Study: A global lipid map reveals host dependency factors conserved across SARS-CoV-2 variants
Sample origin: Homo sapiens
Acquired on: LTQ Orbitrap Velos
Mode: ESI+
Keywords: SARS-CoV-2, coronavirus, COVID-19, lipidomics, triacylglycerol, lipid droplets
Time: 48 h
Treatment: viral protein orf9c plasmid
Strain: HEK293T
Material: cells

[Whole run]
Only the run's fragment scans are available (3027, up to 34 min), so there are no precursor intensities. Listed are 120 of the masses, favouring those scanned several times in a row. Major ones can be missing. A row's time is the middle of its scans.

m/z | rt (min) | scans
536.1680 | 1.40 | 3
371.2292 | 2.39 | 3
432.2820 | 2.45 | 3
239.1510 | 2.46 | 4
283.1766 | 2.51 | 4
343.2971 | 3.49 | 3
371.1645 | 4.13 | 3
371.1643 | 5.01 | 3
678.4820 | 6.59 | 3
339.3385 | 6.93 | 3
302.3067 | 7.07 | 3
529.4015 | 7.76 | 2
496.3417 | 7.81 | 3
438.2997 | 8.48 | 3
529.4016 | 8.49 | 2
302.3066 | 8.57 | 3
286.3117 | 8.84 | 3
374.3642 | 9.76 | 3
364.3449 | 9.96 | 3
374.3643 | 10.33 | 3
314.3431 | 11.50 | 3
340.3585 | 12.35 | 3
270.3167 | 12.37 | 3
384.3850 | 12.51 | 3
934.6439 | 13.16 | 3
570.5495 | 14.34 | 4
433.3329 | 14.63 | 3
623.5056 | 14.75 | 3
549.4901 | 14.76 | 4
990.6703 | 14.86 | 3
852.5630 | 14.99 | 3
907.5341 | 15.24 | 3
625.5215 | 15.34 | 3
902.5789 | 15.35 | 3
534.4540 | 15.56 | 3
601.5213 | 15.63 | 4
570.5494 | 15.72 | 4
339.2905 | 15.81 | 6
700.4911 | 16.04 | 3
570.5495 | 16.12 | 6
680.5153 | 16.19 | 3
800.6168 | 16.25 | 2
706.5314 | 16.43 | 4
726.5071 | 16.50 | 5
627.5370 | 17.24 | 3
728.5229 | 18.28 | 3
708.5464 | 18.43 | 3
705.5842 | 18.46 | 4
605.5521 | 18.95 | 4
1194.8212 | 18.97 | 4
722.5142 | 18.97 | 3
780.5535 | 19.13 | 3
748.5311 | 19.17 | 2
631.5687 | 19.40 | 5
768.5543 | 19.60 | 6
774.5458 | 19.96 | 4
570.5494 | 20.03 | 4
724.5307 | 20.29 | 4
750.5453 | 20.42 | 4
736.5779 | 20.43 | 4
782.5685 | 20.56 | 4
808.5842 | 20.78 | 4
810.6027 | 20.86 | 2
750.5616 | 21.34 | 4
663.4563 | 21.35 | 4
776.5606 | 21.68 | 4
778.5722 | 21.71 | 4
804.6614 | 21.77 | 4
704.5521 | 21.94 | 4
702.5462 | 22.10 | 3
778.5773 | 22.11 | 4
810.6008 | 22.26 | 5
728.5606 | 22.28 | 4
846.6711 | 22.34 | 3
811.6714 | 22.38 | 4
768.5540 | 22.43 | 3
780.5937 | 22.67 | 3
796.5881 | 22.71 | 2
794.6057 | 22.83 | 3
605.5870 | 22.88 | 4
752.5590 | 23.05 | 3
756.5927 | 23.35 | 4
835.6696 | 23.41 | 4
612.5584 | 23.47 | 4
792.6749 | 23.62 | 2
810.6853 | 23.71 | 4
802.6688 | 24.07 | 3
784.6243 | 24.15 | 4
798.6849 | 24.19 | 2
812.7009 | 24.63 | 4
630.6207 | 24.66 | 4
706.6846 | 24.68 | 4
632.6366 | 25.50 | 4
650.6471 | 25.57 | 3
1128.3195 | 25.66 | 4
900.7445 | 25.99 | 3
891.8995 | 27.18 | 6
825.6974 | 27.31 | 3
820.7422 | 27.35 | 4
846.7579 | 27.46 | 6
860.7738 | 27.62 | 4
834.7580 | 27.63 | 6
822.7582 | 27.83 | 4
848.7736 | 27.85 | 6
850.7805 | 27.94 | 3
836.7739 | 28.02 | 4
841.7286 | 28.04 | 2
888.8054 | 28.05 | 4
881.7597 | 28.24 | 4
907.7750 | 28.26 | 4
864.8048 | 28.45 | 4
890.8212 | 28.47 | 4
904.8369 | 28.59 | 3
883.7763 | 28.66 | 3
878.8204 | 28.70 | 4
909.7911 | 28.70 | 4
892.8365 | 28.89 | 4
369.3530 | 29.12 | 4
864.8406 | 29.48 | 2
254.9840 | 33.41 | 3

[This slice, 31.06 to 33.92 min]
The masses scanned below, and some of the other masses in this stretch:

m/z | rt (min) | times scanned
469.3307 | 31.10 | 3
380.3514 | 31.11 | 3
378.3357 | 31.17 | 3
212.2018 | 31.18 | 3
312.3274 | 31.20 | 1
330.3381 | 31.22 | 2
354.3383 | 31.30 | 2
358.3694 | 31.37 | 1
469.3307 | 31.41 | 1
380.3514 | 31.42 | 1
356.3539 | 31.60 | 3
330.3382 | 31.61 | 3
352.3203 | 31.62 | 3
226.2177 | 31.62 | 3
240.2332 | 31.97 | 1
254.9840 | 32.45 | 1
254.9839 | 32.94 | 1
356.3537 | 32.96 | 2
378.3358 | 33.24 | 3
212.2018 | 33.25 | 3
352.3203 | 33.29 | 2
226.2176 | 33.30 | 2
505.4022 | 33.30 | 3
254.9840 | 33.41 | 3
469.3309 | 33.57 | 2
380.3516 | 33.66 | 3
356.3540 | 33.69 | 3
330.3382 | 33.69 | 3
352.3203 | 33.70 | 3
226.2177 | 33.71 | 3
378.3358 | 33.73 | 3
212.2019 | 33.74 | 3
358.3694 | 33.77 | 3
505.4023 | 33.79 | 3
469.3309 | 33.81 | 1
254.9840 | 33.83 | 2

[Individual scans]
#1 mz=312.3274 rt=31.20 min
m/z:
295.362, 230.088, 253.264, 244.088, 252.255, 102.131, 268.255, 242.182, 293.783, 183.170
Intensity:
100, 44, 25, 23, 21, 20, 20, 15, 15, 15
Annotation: Tentative composition C20H42NO+. A better scan would help confirm this. Some main peaks are unassigned, so the spectrum may be mixed.

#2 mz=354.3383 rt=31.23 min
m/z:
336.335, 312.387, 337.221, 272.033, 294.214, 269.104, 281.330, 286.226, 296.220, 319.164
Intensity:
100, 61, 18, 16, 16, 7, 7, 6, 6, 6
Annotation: Tentative composition C22H44NO2+. A better scan would help confirm this. Some main peaks are unassigned, so the spectrum may be mixed.

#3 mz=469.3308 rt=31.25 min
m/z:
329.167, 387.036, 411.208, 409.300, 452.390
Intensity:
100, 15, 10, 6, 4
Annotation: Tentative composition C28H46NaO4+. A better scan would help confirm this. Some main peaks are unassigned, so the spectrum may be mixed.

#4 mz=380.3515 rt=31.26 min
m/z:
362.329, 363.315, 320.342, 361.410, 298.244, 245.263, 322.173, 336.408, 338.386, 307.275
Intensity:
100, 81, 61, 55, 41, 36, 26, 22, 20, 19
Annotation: Tentative composition C22H47NNaO2+. Another ion of the same compound would help confirm this. Some main peaks are unassigned, so the spectrum may be mixed.

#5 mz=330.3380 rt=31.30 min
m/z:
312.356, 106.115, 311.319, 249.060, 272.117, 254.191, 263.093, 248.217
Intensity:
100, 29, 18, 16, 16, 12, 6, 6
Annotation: Tentative composition C20H44NO2+. Some main peaks are unassigned, so the spectrum may be mixed.

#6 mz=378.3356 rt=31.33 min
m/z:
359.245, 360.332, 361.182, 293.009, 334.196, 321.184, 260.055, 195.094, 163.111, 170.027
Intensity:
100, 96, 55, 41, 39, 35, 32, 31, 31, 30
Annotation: Ion formula C22H45NNaO2+; adduct and structure open. Another ion of the same compound would help confirm this. Some main peaks are unassigned, so the spectrum may be mixed.

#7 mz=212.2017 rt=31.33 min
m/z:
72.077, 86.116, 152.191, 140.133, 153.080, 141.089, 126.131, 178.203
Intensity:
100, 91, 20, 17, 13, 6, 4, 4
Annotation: Tentative composition C13H26NO+. A better scan would help confirm this. Some main peaks are unassigned, so the spectrum may be mixed.

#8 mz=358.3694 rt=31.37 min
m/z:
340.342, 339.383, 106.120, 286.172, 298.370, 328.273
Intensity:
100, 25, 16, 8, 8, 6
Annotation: Tentative composition C22H48NO2+.

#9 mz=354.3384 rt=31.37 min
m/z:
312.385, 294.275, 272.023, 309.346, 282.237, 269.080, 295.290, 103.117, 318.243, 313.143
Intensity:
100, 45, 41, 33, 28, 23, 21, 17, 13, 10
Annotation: Tentative composition C22H44NO2+. A better scan would help confirm this. Some main peaks are unassigned, so the spectrum may be mixed.

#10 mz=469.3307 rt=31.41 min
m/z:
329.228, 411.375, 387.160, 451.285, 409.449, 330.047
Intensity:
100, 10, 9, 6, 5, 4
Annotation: Tentative composition C28H46NaO4+. A better scan would help confirm this.

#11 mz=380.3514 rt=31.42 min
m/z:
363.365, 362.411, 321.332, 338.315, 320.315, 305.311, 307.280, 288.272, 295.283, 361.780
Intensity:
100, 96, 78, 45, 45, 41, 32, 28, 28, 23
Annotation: Tentative composition C22H47NNaO2+. Another ion of the same compound would help confirm this.

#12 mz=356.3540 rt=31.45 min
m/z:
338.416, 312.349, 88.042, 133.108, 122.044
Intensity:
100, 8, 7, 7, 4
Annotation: Tentative composition C22H46NO2+. Some main peaks are unassigned, so the spectrum may be mixed.

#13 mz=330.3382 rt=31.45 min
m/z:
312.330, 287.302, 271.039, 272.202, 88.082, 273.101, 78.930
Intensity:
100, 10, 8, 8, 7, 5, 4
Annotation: Tentative composition C20H44NO2+.

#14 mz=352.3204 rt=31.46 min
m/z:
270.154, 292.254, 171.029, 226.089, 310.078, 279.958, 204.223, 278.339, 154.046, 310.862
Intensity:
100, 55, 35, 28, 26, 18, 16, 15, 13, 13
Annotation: Tentative composition C20H43NNaO2+. Another ion of the same compound would help confirm this. Some main peaks are unassigned, so the spectrum may be mixed.

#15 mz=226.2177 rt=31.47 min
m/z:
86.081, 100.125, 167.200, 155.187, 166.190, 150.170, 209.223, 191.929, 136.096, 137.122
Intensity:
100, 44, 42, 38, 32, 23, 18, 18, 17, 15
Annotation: Tentative composition C14H28NO+. A better scan would help confirm this. Some main peaks are unassigned, so the spectrum may be mixed.

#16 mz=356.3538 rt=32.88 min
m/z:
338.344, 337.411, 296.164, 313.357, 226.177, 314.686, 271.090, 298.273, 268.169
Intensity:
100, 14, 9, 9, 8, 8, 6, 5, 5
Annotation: Ion formula C22H46NO2+; adduct and structure open. (p = 0.98).
Peak formulas, by exact mass: 338.344 = C22H44NO+

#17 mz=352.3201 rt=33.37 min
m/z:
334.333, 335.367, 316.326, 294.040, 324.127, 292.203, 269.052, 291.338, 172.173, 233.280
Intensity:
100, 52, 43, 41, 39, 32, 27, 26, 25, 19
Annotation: Ion formula C20H43NNaO2+; adduct and structure open. Another ion of the same compound would help confirm this. Some main peaks are unassigned, so the spectrum may be mixed.

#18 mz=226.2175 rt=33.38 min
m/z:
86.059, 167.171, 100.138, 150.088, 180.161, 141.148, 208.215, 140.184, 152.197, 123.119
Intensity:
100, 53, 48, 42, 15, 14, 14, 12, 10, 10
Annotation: Tentative composition C14H28NO+. A better scan would help confirm this. Some main peaks are unassigned, so the spectrum may be mixed.

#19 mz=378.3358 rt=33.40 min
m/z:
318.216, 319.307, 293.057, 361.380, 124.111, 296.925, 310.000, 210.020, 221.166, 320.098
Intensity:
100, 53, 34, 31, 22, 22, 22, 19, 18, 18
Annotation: Tentative composition C22H45NNaO2+. Another ion of the same compound would help confirm this. Some main peaks are unassigned, so the spectrum may be mixed.

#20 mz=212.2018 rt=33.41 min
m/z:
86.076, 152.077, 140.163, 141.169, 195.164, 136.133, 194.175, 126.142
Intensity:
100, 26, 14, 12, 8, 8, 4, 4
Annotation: Ion formula C13H26NO+; adduct and structure open. A better scan would help confirm this. Some main peaks are unassigned, so the spectrum may be mixed.

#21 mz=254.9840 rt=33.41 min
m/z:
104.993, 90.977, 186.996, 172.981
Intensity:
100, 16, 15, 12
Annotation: Likely salt cluster ion: C5H7O6Na4+. (p = 0.97)

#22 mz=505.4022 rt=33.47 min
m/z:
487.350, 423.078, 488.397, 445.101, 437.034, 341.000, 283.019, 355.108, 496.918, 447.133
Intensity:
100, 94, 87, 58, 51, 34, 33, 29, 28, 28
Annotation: Tentative composition C30H53N2O4+. A better scan would help confirm this. Some main peaks are unassigned, so the spectrum may be mixed.

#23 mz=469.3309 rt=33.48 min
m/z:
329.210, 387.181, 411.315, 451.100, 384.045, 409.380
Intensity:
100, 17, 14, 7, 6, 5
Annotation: Tentative composition C28H46NaO4+. (p = 0.68).
Peak formulas, by exact mass: 329.210 = C19H30NaO3+

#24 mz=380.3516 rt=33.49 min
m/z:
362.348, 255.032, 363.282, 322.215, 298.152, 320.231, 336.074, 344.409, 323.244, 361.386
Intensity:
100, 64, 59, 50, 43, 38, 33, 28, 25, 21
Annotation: Tentative composition C22H47NNaO2+. Another ion of the same compound would help confirm this. Some main peaks are unassigned, so the spectrum may be mixed.

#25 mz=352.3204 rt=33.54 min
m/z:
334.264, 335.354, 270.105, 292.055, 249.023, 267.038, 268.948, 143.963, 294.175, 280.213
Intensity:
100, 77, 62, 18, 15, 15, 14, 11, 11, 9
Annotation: Tentative composition C20H43NNaO2+. Another ion of the same compound would help confirm this. Some main peaks are unassigned, so the spectrum may be mixed.

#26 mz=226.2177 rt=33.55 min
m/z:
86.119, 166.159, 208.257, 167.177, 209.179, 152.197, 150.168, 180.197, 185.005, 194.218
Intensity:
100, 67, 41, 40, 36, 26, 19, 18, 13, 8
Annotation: Tentative composition C14H28NO+. A better scan would help confirm this. Some main peaks are unassigned, so the spectrum may be mixed.

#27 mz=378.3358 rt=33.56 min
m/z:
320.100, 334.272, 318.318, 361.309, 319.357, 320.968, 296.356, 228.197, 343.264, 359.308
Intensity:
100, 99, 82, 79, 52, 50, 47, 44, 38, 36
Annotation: Tentative composition C22H45NNaO2+. Another ion of the same compound would help confirm this. Some main peaks are unassigned, so the spectrum may be mixed.

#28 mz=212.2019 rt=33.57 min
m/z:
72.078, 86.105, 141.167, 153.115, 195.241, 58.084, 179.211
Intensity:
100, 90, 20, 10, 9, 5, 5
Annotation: Tentative composition C13H26NO+. A better scan would help confirm this. Some main peaks are unassigned, so the spectrum may be mixed.

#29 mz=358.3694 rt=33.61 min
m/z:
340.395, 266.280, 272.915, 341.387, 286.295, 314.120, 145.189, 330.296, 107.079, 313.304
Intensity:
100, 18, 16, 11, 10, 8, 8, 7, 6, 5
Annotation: Tentative composition C22H48NO2+.

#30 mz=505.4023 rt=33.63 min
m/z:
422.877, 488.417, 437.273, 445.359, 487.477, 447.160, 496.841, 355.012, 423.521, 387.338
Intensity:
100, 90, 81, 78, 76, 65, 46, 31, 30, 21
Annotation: Tentative composition C30H53N2O4+. A better scan would help confirm this. Some main peaks are unassigned, so the spectrum may be mixed.

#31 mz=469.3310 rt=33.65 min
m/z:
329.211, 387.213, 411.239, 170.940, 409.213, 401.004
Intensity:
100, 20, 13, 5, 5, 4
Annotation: Tentative composition C28H46NaO4+. A better scan would help confirm this. (p = 0.75).
Peak formulas, by exact mass: 329.211 = C19H30NaO3+

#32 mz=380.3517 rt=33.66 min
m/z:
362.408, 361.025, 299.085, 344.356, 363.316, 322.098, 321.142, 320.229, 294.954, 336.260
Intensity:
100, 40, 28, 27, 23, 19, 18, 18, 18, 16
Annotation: Tentative composition C22H47NNaO2+. Another ion of the same compound would help confirm this. Some main peaks are unassigned, so the spectrum may be mixed.

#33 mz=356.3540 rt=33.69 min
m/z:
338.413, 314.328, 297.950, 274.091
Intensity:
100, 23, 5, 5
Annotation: Tentative composition C22H46NO2+. Some main peaks are unassigned, so the spectrum may be mixed.

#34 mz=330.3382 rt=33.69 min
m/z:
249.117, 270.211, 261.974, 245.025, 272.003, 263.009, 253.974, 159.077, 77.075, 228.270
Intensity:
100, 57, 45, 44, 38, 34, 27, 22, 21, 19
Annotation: Tentative composition C20H44NO2+. Some main peaks are unassigned, so the spectrum may be mixed.

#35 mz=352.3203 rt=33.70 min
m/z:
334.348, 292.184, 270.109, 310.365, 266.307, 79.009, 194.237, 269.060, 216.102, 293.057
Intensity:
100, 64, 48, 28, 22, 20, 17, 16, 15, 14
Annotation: Ion formula C20H43NNaO2+; adduct and structure open. Another ion of the same compound would help confirm this. Some main peaks are unassigned, so the spectrum may be mixed.

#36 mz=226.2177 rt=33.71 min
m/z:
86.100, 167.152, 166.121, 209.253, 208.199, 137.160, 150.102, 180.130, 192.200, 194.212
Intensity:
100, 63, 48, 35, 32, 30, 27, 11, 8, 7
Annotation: Tentative composition C14H28NO+. A better scan would help confirm this. Some main peaks are unassigned, so the spectrum may be mixed.

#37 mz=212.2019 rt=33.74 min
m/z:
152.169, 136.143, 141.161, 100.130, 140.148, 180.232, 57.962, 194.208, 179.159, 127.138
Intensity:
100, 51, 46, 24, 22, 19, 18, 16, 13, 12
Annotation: Tentative composition C13H26NO+. A better scan would help confirm this. Some main peaks are unassigned, so the spectrum may be mixed.

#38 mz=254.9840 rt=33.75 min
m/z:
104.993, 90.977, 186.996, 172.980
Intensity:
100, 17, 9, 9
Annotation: Likely salt cluster ion: C5H7O6Na4+. (p = 0.97)

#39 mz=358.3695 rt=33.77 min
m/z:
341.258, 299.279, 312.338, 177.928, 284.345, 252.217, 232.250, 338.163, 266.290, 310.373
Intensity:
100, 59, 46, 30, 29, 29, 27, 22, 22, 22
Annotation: Tentative composition C22H48NO2+.

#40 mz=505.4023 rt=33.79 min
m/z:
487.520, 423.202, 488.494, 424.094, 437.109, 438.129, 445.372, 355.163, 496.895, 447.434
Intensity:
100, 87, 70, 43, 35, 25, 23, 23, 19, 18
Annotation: Tentative composition C30H53N2O4+. A better scan would help confirm this. Some main peaks are unassigned, so the spectrum may be mixed.

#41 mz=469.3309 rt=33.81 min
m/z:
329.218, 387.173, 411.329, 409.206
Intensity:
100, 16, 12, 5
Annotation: Tentative composition C28H46NaO4+. A better scan would help confirm this. Some main peaks are unassigned, so the spectrum may be mixed.

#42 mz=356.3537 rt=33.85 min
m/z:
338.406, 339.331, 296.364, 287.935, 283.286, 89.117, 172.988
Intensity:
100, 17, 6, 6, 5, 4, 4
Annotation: Tentative composition C22H46NO2+. Some main peaks are unassigned, so the spectrum may be mixed.

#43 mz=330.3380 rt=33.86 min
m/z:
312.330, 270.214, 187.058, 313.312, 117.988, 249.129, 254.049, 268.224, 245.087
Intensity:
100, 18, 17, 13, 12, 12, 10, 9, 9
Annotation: Tentative composition C20H44NO2+.

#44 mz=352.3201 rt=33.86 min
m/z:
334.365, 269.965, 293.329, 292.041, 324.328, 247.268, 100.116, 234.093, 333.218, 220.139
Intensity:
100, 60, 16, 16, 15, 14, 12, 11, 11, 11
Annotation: Tentative composition C20H43NNaO2+. Another ion of the same compound would help confirm this. Some main peaks are unassigned, so the spectrum may be mixed.

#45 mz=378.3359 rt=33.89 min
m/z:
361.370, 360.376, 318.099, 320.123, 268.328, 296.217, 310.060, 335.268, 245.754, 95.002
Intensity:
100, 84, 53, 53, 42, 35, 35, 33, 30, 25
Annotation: Ion formula C22H45NNaO2+; adduct and structure open. Another ion of the same compound would help confirm this. Some main peaks are unassigned, so the spectrum may be mixed.

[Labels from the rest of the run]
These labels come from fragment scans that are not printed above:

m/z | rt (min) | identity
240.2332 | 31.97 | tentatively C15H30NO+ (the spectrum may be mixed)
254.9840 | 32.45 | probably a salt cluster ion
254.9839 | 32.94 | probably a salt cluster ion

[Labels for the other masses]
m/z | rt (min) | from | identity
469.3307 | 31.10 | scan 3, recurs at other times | tentatively C28H46NaO4+ (the spectrum may be mixed) (perhaps background, or a peak's tail)
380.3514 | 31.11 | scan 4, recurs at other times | tentatively C22H47NNaO2+ (the spectrum may be mixed) (perhaps background, or a peak's tail)
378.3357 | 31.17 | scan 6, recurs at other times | probably C22H45NNaO2+ (the spectrum may be mixed) (perhaps background, or a peak's tail)
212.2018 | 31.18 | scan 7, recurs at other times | tentatively C13H26NO+ (the spectrum may be mixed) (perhaps background, or a peak's tail)
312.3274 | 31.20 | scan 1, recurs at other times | tentatively C20H42NO+ (the spectrum may be mixed) (perhaps background, or a peak's tail)
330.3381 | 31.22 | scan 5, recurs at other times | tentatively C20H44NO2+ (the spectrum may be mixed) (perhaps background, or a peak's tail)
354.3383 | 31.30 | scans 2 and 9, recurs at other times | tentatively C22H44NO2+ (the spectrum may be mixed) (perhaps background, or a peak's tail)
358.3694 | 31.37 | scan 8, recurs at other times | tentatively C22H48NO2+ (perhaps background, or a peak's tail)
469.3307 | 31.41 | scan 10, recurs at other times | tentatively C28H46NaO4+ (perhaps background, or a peak's tail)
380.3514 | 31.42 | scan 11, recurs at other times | tentatively C22H47NNaO2+ (perhaps background, or a peak's tail)
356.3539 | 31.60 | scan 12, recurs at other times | tentatively C22H46NO2+ (the spectrum may be mixed) (perhaps background, or a peak's tail)
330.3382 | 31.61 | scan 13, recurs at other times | tentatively C20H44NO2+ (perhaps background, or a peak's tail)
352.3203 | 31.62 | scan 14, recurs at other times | tentatively C20H43NNaO2+ (the spectrum may be mixed) (perhaps background, or a peak's tail)
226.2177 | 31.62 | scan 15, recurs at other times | tentatively C14H28NO+ (the spectrum may be mixed) (perhaps background, or a peak's tail)
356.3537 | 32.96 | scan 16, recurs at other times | C22H46NO2+ (perhaps background, or a peak's tail)
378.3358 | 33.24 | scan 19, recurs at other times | tentatively C22H45NNaO2+ (the spectrum may be mixed) (perhaps background, or a peak's tail)
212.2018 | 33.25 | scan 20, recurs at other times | probably C13H26NO+ (the spectrum may be mixed) (perhaps background, or a peak's tail)
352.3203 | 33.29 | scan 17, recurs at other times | probably C20H43NNaO2+ (the spectrum may be mixed) (perhaps background, or a peak's tail)
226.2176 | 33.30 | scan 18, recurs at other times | tentatively C14H28NO+ (the spectrum may be mixed) (perhaps background, or a peak's tail)
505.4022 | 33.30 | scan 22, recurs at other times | tentatively C30H53N2O4+ (the spectrum may be mixed) (perhaps background, or a peak's tail)
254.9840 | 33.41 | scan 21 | probably a salt cluster ion
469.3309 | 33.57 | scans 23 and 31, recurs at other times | tentatively C28H46NaO4+ (perhaps background, or a peak's tail)
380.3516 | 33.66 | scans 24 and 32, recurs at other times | tentatively C22H47NNaO2+ (the spectrum may be mixed) (perhaps background, or a peak's tail)
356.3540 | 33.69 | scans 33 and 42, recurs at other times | tentatively C22H46NO2+ (the spectrum may be mixed) (perhaps background, or a peak's tail)
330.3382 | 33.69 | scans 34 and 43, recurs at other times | tentatively C20H44NO2+ (the spectrum may be mixed) (perhaps background, or a peak's tail)
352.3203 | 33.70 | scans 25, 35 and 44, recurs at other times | tentatively C20H43NNaO2+ (the spectrum may be mixed) (perhaps background, or a peak's tail)
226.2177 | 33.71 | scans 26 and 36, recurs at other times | tentatively C14H28NO+ (the spectrum may be mixed) (perhaps background, or a peak's tail)
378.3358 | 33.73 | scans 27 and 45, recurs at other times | tentatively C22H45NNaO2+ (the spectrum may be mixed) (perhaps background, or a peak's tail)
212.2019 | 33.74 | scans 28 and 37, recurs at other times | tentatively C13H26NO+ (the spectrum may be mixed) (perhaps background, or a peak's tail)
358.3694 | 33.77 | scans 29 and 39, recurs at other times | tentatively C22H48NO2+ (perhaps background, or a peak's tail)
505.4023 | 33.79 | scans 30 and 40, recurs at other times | tentatively C30H53N2O4+ (the spectrum may be mixed) (perhaps background, or a peak's tail)
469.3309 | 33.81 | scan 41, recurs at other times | tentatively C28H46NaO4+ (the spectrum may be mixed) (perhaps background, or a peak's tail)
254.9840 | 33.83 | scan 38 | probably a salt cluster ion